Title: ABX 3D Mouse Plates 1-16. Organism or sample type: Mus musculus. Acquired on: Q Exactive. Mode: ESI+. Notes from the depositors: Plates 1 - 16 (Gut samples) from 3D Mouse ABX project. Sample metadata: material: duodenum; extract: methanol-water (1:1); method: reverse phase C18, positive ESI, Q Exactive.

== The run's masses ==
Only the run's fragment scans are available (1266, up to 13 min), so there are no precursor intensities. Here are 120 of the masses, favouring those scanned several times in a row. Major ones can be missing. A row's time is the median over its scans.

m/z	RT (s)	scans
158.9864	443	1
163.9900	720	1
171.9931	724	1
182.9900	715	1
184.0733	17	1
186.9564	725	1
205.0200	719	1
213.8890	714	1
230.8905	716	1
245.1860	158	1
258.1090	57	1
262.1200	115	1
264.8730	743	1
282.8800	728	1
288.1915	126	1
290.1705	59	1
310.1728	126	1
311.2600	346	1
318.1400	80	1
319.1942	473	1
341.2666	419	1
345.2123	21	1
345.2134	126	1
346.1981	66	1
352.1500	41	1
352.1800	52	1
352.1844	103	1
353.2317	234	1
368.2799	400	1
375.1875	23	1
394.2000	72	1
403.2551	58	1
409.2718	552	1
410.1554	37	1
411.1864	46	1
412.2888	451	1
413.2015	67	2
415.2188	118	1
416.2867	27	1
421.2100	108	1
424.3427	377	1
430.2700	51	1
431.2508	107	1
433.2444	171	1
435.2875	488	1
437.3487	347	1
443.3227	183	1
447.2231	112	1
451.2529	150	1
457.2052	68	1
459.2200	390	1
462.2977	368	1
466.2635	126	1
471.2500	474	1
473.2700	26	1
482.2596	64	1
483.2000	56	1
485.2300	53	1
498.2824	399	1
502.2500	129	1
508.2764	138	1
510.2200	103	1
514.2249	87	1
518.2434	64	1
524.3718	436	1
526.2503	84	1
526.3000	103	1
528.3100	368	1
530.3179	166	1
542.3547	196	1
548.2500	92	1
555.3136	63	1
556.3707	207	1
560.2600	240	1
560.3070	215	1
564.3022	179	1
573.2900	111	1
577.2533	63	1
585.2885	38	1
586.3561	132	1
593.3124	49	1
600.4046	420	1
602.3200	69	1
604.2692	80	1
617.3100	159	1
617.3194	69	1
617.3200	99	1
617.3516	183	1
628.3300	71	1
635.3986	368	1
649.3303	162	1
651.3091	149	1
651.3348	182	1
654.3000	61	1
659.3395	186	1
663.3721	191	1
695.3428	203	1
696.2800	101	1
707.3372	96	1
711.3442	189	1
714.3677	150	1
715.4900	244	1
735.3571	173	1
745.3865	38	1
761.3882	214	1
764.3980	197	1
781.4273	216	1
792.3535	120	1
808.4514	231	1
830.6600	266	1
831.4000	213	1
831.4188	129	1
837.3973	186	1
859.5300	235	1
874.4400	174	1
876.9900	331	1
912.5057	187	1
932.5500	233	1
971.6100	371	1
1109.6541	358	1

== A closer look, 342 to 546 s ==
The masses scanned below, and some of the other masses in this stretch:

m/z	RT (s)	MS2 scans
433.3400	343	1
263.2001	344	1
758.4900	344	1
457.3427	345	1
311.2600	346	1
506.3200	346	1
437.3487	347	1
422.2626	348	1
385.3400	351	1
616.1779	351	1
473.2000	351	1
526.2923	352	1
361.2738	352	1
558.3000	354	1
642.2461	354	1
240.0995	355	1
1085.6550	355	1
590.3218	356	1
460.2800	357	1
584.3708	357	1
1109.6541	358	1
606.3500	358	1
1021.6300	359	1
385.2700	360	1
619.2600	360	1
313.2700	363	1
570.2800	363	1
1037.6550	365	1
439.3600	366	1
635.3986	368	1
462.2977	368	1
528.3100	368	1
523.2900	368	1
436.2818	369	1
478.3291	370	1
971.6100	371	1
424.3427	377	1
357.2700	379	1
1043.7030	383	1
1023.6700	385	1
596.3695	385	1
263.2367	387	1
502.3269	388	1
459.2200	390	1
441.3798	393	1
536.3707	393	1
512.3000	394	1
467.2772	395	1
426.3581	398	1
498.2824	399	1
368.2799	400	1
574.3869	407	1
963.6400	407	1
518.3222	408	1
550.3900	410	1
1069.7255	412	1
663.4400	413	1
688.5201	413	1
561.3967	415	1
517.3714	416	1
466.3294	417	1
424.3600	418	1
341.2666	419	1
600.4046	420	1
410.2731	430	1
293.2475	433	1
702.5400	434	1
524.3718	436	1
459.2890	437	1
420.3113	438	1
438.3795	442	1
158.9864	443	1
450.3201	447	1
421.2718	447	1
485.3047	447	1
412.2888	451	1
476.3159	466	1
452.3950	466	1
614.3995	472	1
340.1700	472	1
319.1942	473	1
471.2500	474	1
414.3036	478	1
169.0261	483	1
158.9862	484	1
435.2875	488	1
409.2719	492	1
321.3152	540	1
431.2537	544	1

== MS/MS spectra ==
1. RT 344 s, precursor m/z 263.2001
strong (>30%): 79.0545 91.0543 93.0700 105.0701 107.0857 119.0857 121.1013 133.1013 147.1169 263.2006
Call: A weak lead: FA 17:3;O, C17H28O3, [M+H-H2O]+.
Peak formulas, by exact mass: 79.0545: C6H7+; 91.0543: C7H7+; 93.0700: C7H9+; 105.0701: C8H9+; 107.0857: C8H11+; 119.0857: C9H11+; 121.1013: C9H13+; 133.1013: C10H13+; 147.1169: C11H15+; 263.2006: C17H27O2+ (precursor)

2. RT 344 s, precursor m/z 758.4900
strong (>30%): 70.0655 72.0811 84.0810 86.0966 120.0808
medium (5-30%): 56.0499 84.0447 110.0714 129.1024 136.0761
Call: By mass alone: 136.0761 C8H10NO+, 120.0808 C8H10N+, 110.0714 C5H8N3+, 86.0966 C5H12N+, 84.0810 C5H10N+, 84.0447 C4H6NO+, 72.0811 C4H10N+, 70.0655 C4H8N+, 56.0499 C3H6N+. Formula: undetermined. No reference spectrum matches.

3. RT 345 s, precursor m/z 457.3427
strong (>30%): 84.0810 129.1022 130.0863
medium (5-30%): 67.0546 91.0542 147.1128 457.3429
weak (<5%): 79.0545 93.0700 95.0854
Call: A weak lead: FA 22:6 amide of lysine, C28H44N2O3, [M+H]+.
Peak formulas, by exact mass: 67.0546: C5H7+; 79.0545: C6H7+; 84.0810: C5H10N+; 91.0542: C7H7+; 93.0700: C7H9+; 95.0854: C7H11+; 130.0863: C6H12NO2+; 147.1128: C6H15N2O2+; 457.3429: C28H45N2O3+ (precursor)

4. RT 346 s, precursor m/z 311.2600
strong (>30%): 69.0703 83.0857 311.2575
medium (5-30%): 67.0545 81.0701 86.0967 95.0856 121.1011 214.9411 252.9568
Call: By mass alone: 95.0856 C7H11+, 86.0967 C5H12N+, 83.0857 C6H11+, 81.0701 C6H9+, 69.0703 C5H9+, 67.0545 C5H7+. Formula: undetermined. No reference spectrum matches.

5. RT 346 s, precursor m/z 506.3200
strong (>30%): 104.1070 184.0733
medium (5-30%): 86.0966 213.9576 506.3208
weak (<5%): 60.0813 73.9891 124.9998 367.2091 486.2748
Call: By mass alone: 104.1070 C5H14NO+, 86.0966 C5H12N+. Tentative formulas, best first: C25H45N3NaO6+ 0.23. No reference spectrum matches.

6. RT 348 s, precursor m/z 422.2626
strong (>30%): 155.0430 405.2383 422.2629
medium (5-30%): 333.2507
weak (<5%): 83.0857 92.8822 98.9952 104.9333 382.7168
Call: Tentatively CCCCCCCCCCCCCC(=O)NCC(=O)NC(CC(N)=O)C(=O)O or a related isomer (C20H37N3O5, [M+Na]+). Class: Carboxylic acids and derivatives.
Peak formulas, by exact mass: 83.0857: C6H11+; 155.0430: C4H8N2NaO3+; 333.2507: C18H34N2NaO2+; 405.2383: C20H34N2NaO5+; 422.2629: C20H37N3NaO5+ (precursor)
Candidates for C20H37N3O5 [M+Na]+, with the chance of each: CCCCCCCCCCCCCC(=O)NCC(=O)NC(CC(N)=O)C(=O)O, p=21%; none of these, p=79%

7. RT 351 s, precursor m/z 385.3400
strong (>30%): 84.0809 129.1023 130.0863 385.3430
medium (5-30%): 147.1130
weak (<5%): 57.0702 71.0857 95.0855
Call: Likely Lys-C16:0, CCCCCCCCCCCCCCCC(=O)NC(CCCCN)C(=O)O or a close isomer (C22H44N2O3, [M+H]+).
Peak formulas, by exact mass: 84.0809: C5H10N+; 130.0863: C6H12NO2+; 147.1130: C6H15N2O2+; 385.3430: C22H45N2O3+ (precursor)

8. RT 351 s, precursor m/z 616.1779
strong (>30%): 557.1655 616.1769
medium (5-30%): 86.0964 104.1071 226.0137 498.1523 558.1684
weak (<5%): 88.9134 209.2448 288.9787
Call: By mass alone: 104.1071 C5H14NO+, 86.0964 C5H12N+. Formula: undetermined. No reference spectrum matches.

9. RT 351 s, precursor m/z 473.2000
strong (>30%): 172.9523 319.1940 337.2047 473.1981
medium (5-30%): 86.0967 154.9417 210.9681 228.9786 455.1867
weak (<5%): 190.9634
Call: By mass alone: 86.0967 C5H12N+. Formula: undetermined. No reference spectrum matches.

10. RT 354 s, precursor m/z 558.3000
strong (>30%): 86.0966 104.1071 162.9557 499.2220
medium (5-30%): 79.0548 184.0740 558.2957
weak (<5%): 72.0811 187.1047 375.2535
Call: By mass alone: 104.1071 C5H14NO+, 86.0966 C5H12N+, 79.0548 C6H7+. Formula: undetermined. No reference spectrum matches.

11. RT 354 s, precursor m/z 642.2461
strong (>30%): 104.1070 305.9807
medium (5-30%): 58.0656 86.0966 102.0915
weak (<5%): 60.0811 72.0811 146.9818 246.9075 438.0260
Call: By mass alone: 104.1070 C5H14NO+, 102.0915 C5H12NO+, 86.0966 C5H12N+, 58.0656 C3H8N+. Formula: undetermined. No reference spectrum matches.

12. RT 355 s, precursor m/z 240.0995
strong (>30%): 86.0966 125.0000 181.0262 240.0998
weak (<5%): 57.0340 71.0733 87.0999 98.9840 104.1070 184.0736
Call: Tentatively C[N+](C)(C)CCOP(=O)(O)OCCC=O or a related isomer (C8H19NO5P, [M]+).
Peak formulas, by exact mass: 86.0966: C5H12N+; 98.9840: H4O4P+; 125.0000: C2H6O4P+; 181.0262: C5H10O5P+; 184.0736: C5H15NO4P+; 240.0998: C8H19NO5P+ (precursor)

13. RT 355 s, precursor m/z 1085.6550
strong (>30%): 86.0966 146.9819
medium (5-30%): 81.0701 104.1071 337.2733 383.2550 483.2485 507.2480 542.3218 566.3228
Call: A weak lead: LPC 19:3, C27H50NO7P, [2M+Na]+. This ion alone may not settle the call.
Peak formulas, by exact mass: 81.0701: C6H9+; 86.0966: C5H12N+; 104.1071: C5H14NO+; 146.9819: C2H5NaO4P+

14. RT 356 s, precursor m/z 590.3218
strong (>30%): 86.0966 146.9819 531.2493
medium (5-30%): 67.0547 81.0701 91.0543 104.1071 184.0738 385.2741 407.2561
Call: A weak lead: LPC 22:6, C30H50NO7P, [M+Na]+.
Peak formulas, by exact mass: 67.0547: C5H7+; 81.0701: C6H9+; 86.0966: C5H12N+; 91.0543: C7H7+; 104.1071: C5H14NO+; 146.9819: C2H5NaO4P+; 385.2741: C25H37O3+; 531.2493: C27H41NaO7P+

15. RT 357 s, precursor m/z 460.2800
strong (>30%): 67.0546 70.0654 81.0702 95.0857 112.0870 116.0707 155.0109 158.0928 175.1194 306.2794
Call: Best ion formula, uncertain: C23H43NO6P+. A better scan would help confirm this.
Peak formulas, by exact mass: 67.0546: C5H7+; 70.0654: C4H8N+; 81.0702: C6H9+; 95.0857: C7H11+; 116.0707: C5H10NO2+; 155.0109: C3H8O5P+; 306.2794: C20H36NO+

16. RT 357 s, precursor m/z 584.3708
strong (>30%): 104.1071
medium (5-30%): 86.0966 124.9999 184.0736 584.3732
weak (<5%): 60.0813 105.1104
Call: Best ion formula, uncertain: C31H55NO7P+.
Peak formulas, by exact mass: 60.0813: C3H10N+; 86.0966: C5H12N+; 104.1071: C5H14NO+; 124.9999: C2H6O4P+; 184.0736: C5H15NO4P+; 584.3732: C31H55NO7P+ (precursor)

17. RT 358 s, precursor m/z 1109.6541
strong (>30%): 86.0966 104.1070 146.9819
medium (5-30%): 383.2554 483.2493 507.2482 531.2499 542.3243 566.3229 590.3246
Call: Best ion formula, uncertain: C56H100N2NaO14P2+.
Peak formulas, by exact mass: 86.0966: C5H12N+; 104.1070: C5H14NO+; 146.9819: C2H5NaO4P+

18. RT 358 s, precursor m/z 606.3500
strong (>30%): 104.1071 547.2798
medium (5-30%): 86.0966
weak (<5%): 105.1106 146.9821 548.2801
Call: A weak lead: LPC 23:5, C31H54NO7P, [M+Na]+.
Peak formulas, by exact mass: 86.0966: C5H12N+; 104.1071: C5H14NO+; 146.9821: C2H5NaO4P+; 547.2798: C28H45NaO7P+

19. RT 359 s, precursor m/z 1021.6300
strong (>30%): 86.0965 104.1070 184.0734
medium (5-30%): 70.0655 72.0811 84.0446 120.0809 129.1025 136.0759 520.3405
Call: By mass alone: 136.0759 C8H10NO+, 120.0809 C8H10N+, 104.1070 C5H14NO+, 86.0965 C5H12N+, 84.0446 C4H6NO+, 72.0811 C4H10N+, 70.0655 C4H8N+. Formula: undetermined. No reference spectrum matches.

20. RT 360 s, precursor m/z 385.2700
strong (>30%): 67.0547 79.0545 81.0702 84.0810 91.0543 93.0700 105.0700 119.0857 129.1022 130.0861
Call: Tentative formulas, best first: C20H37N2O5+ 0.75. Top candidate: [M+H]+ of C20H36N2O5. Assuming C20H37N2O5+: fragments: 130.0861 C6H12NO2+, 119.0857 C9H11+, 105.0700 C8H9+, 93.0700 C7H9+, 91.0543 C7H7+, 84.0810 C5H10N+, 81.0702 C6H9+, 79.0545 C6H7+, 67.0547 C5H7+. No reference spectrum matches.

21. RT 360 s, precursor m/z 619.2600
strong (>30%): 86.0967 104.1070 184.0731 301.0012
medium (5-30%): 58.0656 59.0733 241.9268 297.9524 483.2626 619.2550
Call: By mass alone: 104.1070 C5H14NO+, 86.0967 C5H12N+, 58.0656 C3H8N+. Formula: undetermined. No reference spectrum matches.

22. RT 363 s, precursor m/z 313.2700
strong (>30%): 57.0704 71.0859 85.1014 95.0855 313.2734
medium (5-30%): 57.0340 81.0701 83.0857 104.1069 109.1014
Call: By mass alone: 109.1014 C8H13+, 104.1069 C5H14NO+, 95.0855 C7H11+, 85.1014 C6H13+, 83.0857 C6H11+, 81.0701 C6H9+, 71.0859 C5H11+, 57.0704 C4H9+, 57.0340 C3H5O+. Formula: undetermined. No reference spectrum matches.

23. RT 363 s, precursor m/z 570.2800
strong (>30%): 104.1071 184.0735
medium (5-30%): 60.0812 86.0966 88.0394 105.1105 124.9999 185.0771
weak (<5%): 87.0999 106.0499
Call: A weak lead: LPS 22:6, C28H44NO9P, [M+H]+.
Peak formulas, by exact mass: 60.0812: C3H10N+; 86.0966: C5H12N+; 88.0394: C3H6NO2+; 104.1071: C5H14NO+; 124.9999: C2H6O4P+; 184.0735: C5H15NO4P+

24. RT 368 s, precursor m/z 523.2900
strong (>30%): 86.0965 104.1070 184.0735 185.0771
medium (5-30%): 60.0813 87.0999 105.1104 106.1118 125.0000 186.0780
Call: By mass alone: 104.1070 C5H14NO+, 86.0965 C5H12N+, 60.0813 C3H10N+. Formula: undetermined. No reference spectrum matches.

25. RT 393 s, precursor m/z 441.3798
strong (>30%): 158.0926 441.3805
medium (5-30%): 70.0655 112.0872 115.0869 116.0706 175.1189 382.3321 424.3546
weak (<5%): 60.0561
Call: Level 3: C24H48N4O3 | [M+H]+ | CCCCCCCCCCCCCCCCCC(=O)NC(CCCN=C(N)N)C(=O)O or isomer The spectrum does not place double bonds or branches.
Peak formulas, by exact mass: 70.0655: C4H8N+; 112.0872: C5H10N3+; 115.0869: C5H11N2O+; 116.0706: C5H10NO2+; 158.0926: C6H12N3O2+; 175.1189: C6H15N4O2+; 382.3321: C23H44NO3+; 424.3546: C24H46N3O3+; 441.3805: C24H49N4O3+ (precursor)

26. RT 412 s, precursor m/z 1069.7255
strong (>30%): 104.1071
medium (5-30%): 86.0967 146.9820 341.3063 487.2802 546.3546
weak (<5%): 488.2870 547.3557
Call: By mass alone: 104.1071 C5H14NO+, 86.0967 C5H12N+. Formula: undetermined. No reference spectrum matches.

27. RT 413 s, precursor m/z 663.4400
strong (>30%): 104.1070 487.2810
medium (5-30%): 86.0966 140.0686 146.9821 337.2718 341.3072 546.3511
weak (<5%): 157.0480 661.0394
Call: By mass alone: 104.1070 C5H14NO+, 86.0966 C5H12N+. Formula: undetermined. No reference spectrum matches.

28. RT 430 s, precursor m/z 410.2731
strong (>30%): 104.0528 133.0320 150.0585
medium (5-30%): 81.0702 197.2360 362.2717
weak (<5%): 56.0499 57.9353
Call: C23H40NO3S+; most likely C23H39NO3S as [M+H]+. No structure assigned. Class: Carboxylic acids and derivatives.
Peak formulas, by exact mass: 56.0499: C3H6N+; 81.0702: C6H9+; 104.0528: C4H10NS+; 133.0320: C5H9O2S+; 150.0585: C5H12NO2S+

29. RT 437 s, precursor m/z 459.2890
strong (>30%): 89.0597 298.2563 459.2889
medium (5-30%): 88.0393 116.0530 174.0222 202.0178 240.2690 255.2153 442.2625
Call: Composition C23H43N2O5S+; not identified further.
Peak formulas, by exact mass: 88.0393: C3H6NO2+; 116.0530: C5H10NS+; 174.0222: C6H8NO3S+; 202.0178: C7H8NO4S+; 240.2690: C16H34N+; 255.2153: C16H31S+; 298.2563: C18H36NS+; 442.2625: C23H40NO5S+; 459.2889: C23H43N2O5S+ (precursor)

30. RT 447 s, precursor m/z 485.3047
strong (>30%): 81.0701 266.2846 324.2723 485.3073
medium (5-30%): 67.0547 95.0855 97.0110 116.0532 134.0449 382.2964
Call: C25H45N2O5S+; most likely C25H44N2O5S as [M+H]+. No structure assigned.
Peak formulas, by exact mass: 67.0547: C5H7+; 81.0701: C6H9+; 95.0855: C7H11+; 97.0110: C5H5S+; 116.0532: C5H10NS+; 134.0449: C4H8NO4+; 266.2846: C18H36N+; 324.2723: C20H38NS+; 382.2964: C22H40NO4+; 485.3073: C25H45N2O5S+ (precursor)

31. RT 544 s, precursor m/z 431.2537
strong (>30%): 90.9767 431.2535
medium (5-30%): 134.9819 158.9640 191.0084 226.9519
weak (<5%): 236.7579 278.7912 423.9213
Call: Best ion formula, uncertain: C20H41NaO6P+. This ion alone may not settle the call.

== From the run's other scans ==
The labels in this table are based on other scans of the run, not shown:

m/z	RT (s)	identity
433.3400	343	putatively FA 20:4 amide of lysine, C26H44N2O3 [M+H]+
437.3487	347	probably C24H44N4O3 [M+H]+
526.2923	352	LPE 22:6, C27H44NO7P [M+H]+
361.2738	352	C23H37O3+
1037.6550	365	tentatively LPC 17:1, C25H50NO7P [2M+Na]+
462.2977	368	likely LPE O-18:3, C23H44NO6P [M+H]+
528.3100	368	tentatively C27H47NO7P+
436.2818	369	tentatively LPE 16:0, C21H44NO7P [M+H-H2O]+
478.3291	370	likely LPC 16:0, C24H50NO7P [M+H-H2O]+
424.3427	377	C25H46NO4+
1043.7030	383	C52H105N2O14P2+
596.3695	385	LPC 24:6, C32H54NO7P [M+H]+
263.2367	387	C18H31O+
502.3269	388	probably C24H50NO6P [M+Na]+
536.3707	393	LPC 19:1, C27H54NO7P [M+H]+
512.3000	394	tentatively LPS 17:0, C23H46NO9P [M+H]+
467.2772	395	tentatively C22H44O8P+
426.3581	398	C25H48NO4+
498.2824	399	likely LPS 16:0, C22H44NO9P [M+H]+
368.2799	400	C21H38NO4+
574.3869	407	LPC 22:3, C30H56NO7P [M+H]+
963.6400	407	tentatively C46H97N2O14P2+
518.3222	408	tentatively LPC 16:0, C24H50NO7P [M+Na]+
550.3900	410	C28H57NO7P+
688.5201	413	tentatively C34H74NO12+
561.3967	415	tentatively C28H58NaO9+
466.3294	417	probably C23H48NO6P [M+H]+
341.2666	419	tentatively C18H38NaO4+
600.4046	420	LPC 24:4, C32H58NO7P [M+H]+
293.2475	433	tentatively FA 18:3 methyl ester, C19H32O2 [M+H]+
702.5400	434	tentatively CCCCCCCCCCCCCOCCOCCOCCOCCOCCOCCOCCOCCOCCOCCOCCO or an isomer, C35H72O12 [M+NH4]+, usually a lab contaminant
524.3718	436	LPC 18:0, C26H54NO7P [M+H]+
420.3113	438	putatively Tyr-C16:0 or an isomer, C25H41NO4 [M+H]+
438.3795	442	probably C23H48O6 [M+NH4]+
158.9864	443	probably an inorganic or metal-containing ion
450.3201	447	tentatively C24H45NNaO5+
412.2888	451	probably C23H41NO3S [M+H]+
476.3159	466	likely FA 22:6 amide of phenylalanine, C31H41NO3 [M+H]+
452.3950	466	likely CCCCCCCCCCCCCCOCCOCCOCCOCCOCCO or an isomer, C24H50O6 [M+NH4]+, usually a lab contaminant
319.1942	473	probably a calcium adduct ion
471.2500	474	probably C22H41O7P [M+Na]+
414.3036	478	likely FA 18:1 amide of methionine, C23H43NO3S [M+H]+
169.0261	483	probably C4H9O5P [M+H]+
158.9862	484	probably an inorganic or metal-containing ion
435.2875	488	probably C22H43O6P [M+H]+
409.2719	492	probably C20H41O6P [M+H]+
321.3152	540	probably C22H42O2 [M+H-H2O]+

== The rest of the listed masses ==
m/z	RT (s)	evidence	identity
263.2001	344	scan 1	tentatively FA 17:3;O, C17H28O3 [M+H-H2O]+
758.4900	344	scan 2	not assigned
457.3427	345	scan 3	tentatively FA 22:6 amide of lysine, C28H44N2O3 [M+H]+
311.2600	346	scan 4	not assigned
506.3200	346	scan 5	not assigned
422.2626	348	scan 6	tentatively CCCCCCCCCCCCCC(=O)NCC(=O)NC(CC(N)=O)C(=O)O or an isomer, C20H37N3O5 [M+Na]+
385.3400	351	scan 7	likely Lys-C16:0 or an isomer, C22H44N2O3 [M+H]+
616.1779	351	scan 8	not assigned
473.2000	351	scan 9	not assigned
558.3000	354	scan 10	not assigned
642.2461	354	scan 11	not assigned
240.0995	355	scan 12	tentatively C[N+](C)(C)CCOP(=O)(O)OCCC=O or an isomer, C8H19NO5P [M]+
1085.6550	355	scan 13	tentatively LPC 19:3, C27H50NO7P [2M+Na]+
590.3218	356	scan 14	tentatively LPC 22:6, C30H50NO7P [M+Na]+
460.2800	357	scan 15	tentatively C23H43NO6P+
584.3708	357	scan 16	tentatively C31H55NO7P+
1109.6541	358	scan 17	tentatively C56H100N2NaO14P2+
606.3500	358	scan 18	tentatively LPC 23:5, C31H54NO7P [M+Na]+
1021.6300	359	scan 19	not assigned
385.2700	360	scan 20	not assigned
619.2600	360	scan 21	not assigned
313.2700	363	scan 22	not assigned
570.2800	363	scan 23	tentatively LPS 22:6, C28H44NO9P [M+H]+
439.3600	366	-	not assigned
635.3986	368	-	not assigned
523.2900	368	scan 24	not assigned
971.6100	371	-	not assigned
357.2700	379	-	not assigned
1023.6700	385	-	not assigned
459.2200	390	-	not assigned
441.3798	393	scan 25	tentatively CCCCCCCCCCCCCCCCCC(=O)NC(CCCN=C(N)N)C(=O)O or an isomer, C24H48N4O3 [M+H]+
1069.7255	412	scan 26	not assigned
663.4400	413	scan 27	not assigned
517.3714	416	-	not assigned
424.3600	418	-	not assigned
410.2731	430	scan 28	probably C23H39NO3S [M+H]+
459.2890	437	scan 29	C23H43N2O5S+
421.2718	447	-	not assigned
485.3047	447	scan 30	probably C25H44N2O5S [M+H]+
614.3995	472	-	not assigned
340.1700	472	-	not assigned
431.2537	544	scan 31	tentatively C20H41NaO6P+